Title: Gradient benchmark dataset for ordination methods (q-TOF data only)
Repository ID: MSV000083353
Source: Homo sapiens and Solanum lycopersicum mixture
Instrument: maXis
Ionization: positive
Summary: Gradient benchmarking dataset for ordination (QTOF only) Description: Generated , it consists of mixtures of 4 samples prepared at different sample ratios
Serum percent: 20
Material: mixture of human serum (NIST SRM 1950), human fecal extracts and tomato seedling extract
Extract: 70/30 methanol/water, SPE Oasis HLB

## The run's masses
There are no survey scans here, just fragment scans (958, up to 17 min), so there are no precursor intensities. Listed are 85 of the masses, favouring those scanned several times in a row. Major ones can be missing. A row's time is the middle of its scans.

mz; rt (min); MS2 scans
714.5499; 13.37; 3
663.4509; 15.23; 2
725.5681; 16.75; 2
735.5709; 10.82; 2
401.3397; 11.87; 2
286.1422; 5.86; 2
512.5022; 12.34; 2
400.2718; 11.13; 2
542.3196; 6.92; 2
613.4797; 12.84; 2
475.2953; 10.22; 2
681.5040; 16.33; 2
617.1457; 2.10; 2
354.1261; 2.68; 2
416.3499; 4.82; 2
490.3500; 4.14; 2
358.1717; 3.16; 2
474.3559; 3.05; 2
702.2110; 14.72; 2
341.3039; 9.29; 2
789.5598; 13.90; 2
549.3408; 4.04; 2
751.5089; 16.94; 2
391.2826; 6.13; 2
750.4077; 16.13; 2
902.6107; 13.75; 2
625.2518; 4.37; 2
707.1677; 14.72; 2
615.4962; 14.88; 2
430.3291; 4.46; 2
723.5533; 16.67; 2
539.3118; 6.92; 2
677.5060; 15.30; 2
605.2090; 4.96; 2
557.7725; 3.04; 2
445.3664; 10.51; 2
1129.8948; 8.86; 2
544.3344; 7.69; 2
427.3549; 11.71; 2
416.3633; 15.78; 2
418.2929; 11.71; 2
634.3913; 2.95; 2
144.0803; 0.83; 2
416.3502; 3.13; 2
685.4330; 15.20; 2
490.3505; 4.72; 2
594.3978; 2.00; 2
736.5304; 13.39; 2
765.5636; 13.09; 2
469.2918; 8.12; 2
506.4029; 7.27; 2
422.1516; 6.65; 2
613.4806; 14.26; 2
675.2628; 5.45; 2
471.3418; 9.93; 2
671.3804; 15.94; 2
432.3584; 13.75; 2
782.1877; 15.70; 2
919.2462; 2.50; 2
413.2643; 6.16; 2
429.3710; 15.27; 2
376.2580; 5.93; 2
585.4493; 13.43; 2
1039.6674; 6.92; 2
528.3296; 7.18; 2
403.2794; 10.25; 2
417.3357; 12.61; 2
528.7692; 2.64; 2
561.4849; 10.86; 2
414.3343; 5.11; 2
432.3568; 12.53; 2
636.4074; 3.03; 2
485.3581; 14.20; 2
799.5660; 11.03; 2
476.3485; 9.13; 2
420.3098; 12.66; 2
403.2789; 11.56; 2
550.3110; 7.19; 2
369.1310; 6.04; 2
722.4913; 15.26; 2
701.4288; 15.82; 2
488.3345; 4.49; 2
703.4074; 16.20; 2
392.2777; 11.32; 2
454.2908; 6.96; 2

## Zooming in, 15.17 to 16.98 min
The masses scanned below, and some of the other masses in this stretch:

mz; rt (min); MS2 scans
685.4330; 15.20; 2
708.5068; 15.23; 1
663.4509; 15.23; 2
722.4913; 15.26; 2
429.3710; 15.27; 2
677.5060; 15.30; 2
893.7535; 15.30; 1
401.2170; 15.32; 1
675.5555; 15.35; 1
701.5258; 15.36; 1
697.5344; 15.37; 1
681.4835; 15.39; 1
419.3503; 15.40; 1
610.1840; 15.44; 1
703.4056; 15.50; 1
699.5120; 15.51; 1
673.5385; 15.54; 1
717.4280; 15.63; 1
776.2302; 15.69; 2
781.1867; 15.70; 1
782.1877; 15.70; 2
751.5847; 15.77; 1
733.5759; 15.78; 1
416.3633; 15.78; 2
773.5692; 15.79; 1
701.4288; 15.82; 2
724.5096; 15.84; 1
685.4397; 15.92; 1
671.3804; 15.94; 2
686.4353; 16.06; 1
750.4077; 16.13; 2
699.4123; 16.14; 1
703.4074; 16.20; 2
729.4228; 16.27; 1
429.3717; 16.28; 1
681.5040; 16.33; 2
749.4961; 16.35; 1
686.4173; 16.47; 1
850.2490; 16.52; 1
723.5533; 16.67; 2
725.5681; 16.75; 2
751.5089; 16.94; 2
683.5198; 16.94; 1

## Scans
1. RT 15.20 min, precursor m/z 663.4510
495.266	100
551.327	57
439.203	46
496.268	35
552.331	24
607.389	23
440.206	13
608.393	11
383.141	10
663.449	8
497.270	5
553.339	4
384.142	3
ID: Tris(2,4-di-tert-butylphenyl)phosphate, C42H63O4P, [M+H]+, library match (level 2). SMILES CC(C)(C)c1ccc(OP(=O)(Oc2ccc(C(C)(C)C)cc2C(C)(C)C)Oc2ccc(C(C)(C)C)cc2C(C)(C)C)c(C(C)(C)C)c1.
Peak formulas, by exact mass:
- m/z 663.449 C42H64O4P+ (precursor)
- m/z 607.389 C38H56O4P+
- m/z 551.327 C34H48O4P+
- m/z 495.266 C30H40O4P+
- m/z 439.203 C26H32O4P+
- m/z 383.141 C22H24O4P+

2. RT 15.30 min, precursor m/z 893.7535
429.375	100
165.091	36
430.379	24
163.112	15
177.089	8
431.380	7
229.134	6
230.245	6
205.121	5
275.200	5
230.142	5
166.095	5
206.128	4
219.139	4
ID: The ion is C58H101O6+. This scan alone may not settle the call.

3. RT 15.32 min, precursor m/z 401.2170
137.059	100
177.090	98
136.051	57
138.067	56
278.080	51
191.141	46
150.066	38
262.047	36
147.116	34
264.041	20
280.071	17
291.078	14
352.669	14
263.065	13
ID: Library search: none. Ranked ion formulas (unconfirmed): C21H29N4O4+, score 0.12. Low-mass fragments fit 147.116 C11H15+.

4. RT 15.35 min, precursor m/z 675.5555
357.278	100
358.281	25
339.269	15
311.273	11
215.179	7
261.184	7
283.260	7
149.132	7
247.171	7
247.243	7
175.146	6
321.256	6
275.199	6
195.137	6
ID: Ion C42H75O6+, likely [M+H]+ of C42H74O6; structure open. (p = 0.87).
Structure candidates for C42H74O6 [M+H]+, most likely first:
- CCCCCCC(O)CCCCCCCCCCC(=O)OC1CCC2(C)C(CCC3C2CC(O)C2(C)C(C(C)CCC(=O)O)CCC32)C1 (in silico): 8%
- CCCCCCC(O)CCCCCCCCCCC(=O)OC1CCC2(C)C(C1)CC(O)C1C2CCC2(C)C(C(C)CCC(=O)O)CCC12 (in silico): 6%
- other: 86%
Peak formulas, by exact mass:
- m/z 357.278 C24H37O2+
- m/z 321.256 C24H33+
- m/z 311.273 C23H35+
- m/z 275.199 C18H27O2+
- m/z 261.184 C17H25O2+
- m/z 247.243 C18H31+
- m/z 215.179 C16H23+
- m/z 195.137 C12H19O2+
- m/z 149.132 C11H17+

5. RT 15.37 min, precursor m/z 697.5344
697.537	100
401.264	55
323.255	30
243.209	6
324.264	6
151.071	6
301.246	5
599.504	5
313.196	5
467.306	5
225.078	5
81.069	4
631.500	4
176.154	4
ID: Ion C42H74NaO6+, likely [M+Na]+ of C42H74O6; structure open. Another ion of the same compound would help confirm this. (p = 0.83).
Peak formulas, by exact mass:
- m/z 697.537 C42H74NaO6+ (precursor)
- m/z 599.504 C39H67O4+
- m/z 401.264 C23H38NaO4+
- m/z 323.255 C18H36NaO3+
- m/z 243.209 C18H27+

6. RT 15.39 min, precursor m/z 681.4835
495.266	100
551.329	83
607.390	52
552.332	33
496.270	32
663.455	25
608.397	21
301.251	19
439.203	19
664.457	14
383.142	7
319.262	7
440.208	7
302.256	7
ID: Tentatively Tris(2,4-di-tert-butylphenyl)phosphate, CC(C)(C)c1ccc(OP(=O)(Oc2ccc(C(C)(C)C)cc2C(C)(C)C)Oc2ccc(C(C)(C)C)cc2C(C)(C)C)c(C(C)(C)C)c1 (C42H63O4P, [M+NH4]+). What was isolated is the M+1 isotope of that ion. (p = 0.68)

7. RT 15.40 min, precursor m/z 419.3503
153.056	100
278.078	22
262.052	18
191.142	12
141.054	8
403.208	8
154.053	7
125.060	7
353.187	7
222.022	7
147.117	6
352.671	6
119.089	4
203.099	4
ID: Ion formula probably C27H47O3+. This scan alone may not settle the call.

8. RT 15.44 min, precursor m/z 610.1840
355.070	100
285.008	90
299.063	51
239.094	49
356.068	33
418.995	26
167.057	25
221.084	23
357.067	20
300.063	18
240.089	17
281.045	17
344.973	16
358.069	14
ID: Reads as siloxane background ion. (p = 0.95)

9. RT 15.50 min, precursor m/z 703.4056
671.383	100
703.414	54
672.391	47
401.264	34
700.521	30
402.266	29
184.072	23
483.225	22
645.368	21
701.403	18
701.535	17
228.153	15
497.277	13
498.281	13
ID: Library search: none. No formula scored well. Precursor loses CH4O to 671.383.

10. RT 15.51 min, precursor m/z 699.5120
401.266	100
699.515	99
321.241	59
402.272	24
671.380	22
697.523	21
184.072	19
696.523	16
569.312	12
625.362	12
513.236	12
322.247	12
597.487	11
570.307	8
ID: Ion formula probably C41H72NaO7+. This scan alone may not settle the call. (p = 0.77).
Peak formulas, by exact mass:
- m/z 699.515 C41H72NaO7+ (precursor)
- m/z 321.241 C20H33O3+

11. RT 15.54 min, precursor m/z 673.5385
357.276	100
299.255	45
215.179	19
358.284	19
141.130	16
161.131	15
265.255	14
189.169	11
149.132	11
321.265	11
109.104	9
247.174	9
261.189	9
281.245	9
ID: Ion formula probably C42H73O6+. (p = 0.87).
Peak formulas, by exact mass:
- m/z 358.284 C24H38O2+•
- m/z 357.276 C24H37O2+
- m/z 215.179 C16H23+
- m/z 161.131 C12H17+
- m/z 149.132 C11H17+

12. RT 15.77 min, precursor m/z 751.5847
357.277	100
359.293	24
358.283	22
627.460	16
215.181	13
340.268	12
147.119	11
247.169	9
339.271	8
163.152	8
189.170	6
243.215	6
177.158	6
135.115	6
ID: Ion formula probably C48H79O6+. This scan alone may not settle the call. (p = 0.79).
Peak formulas, by exact mass:
- m/z 627.460 C39H63O6+
- m/z 359.293 C24H39O2+
- m/z 357.277 C24H37O2+
- m/z 247.169 C16H23O2+

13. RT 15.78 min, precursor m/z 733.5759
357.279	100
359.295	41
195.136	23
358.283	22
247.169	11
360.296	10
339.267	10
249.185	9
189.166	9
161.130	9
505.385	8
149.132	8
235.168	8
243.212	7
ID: Ion formula probably C48H77O5+. (p = 0.69).
Structure candidates, most likely first:
- CCC=CCC=CCC=CCC=CCC=CCCCCCCCC(=O)OC1CCC2(C)C(CCC3C2CC(O)C2(C)C(C(C)CCC(=O)O)CCC32)C1 as [M+H]+: 9%
- CC(CCC(=O)O)C1CCC2C3CCC4CC(OC(=O)CCC(C)C5CCC6C7CCC8CC(O)CCC8(C)C7CC(O)C56C)CCC4(C)C3CCC12C as [M+H-H2O]+: 8%
- CC(CCC(=O)OC1CCC2(C)C(C1)CC(O)C1C2CCC2(C)C(C(C)CCC(=O)O)CCC12)C1CCC2C3C(O)CC4CCCCC4(C)C3CCC12C as [M+H-H2O]+: 5%
- CC(CCC(=O)OC1CCC2(C)C(CCC3C2CC(O)C2(C)C(C(C)CCC(=O)O)CCC32)C1)C1CCC2C3CCC4CC(O)CCC4(C)C3CCC12C as [M+H-H2O]+: 5%
- CC(CCC(=O)OC1CCC2(C)C(C1)CC(O)C1C2CCC2(C)C(C(C)CCC(=O)O)CCC12)C1CCC2C3CCC4CC(O)CCC4(C)C3CCC12C as [M+H-H2O]+ (in silico): 4%
- other: 69%
Peak formulas, by exact mass:
- m/z 505.385 C31H53O5+
- m/z 359.295 C24H39O2+
- m/z 357.279 C24H37O2+
- m/z 339.267 C24H35O+
- m/z 249.185 C16H25O2+
- m/z 247.169 C16H23O2+
- m/z 235.168 C15H23O2+
- m/z 149.132 C11H17+

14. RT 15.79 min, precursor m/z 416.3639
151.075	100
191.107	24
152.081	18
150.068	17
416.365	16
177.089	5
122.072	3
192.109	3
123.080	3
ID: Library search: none. Ranked ion formulas (unconfirmed): C24H51NO2P+, score 0.09.

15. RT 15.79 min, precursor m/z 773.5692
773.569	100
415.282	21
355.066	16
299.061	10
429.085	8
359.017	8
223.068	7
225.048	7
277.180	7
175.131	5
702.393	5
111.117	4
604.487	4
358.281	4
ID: Ion formula probably C48H78NaO6+. Another ion of the same compound would help confirm this.

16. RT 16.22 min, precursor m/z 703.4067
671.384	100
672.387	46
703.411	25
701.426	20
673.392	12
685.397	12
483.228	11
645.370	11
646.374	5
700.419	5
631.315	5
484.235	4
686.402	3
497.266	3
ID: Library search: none. No formula scored well. Precursor loses H2O to 685.397, CH4O to 671.384.

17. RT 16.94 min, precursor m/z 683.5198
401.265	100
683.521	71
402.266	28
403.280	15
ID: Ion C41H72NaO6+, likely [M+Na]+ of C41H72O6; structure open. This scan alone may not settle the call. (p = 0.76).
Peak formulas, by exact mass:
- m/z 683.521 C41H72NaO6+ (precursor)
- m/z 403.280 C23H40NaO4+

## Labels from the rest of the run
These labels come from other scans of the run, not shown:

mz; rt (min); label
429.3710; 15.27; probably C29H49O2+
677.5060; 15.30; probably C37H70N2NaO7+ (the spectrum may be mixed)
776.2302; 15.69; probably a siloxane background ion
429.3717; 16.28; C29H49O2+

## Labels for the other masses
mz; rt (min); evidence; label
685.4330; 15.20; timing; probably [M+Na]+ of the molecule that gives 663.4509 (putatively Tris(2,4-di-tert-butylphenyl)phosphate), usually a lab contaminant
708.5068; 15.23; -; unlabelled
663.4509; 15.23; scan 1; putatively Tris(2,4-di-tert-butylphenyl)phosphate, C42H63O4P [M+H]+, usually a lab contaminant
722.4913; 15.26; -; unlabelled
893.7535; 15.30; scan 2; probably C58H101O6+
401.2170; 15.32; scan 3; unlabelled
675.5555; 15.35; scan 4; probably C42H74O6 [M+H]+
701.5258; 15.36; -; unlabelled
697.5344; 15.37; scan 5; probably C42H74O6 [M+Na]+
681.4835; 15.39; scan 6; perhaps an isotope peak of C42H67NO4P+
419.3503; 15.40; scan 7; tentatively C27H47O3+
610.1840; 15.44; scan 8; probably a siloxane background ion
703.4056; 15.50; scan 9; unlabelled
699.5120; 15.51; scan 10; tentatively C41H72NaO7+
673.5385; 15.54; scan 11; tentatively C42H73O6+
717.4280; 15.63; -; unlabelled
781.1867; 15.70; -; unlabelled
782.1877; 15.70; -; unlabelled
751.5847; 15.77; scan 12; tentatively C48H79O6+
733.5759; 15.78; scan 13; tentatively C48H77O5+
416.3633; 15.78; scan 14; unlabelled
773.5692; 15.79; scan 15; tentatively C48H78NaO6+
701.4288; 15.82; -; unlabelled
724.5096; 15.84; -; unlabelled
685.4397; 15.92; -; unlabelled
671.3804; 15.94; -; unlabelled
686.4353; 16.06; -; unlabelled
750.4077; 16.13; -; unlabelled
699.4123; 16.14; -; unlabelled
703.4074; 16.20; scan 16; unlabelled
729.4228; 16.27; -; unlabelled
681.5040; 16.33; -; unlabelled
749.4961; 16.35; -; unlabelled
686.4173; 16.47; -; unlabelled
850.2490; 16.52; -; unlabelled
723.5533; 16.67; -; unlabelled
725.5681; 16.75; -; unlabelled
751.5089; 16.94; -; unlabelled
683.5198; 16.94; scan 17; probably C41H72O6 [M+Na]+

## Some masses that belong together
- At 15.23 min, 2 masses probably come from one molecule, putatively Tris(2,4-di-tert-butylphenyl)phosphate (C42H63O4P), usually a lab contaminant: 663.4509 [M+H]+ and 685.4330 [M+Na]+.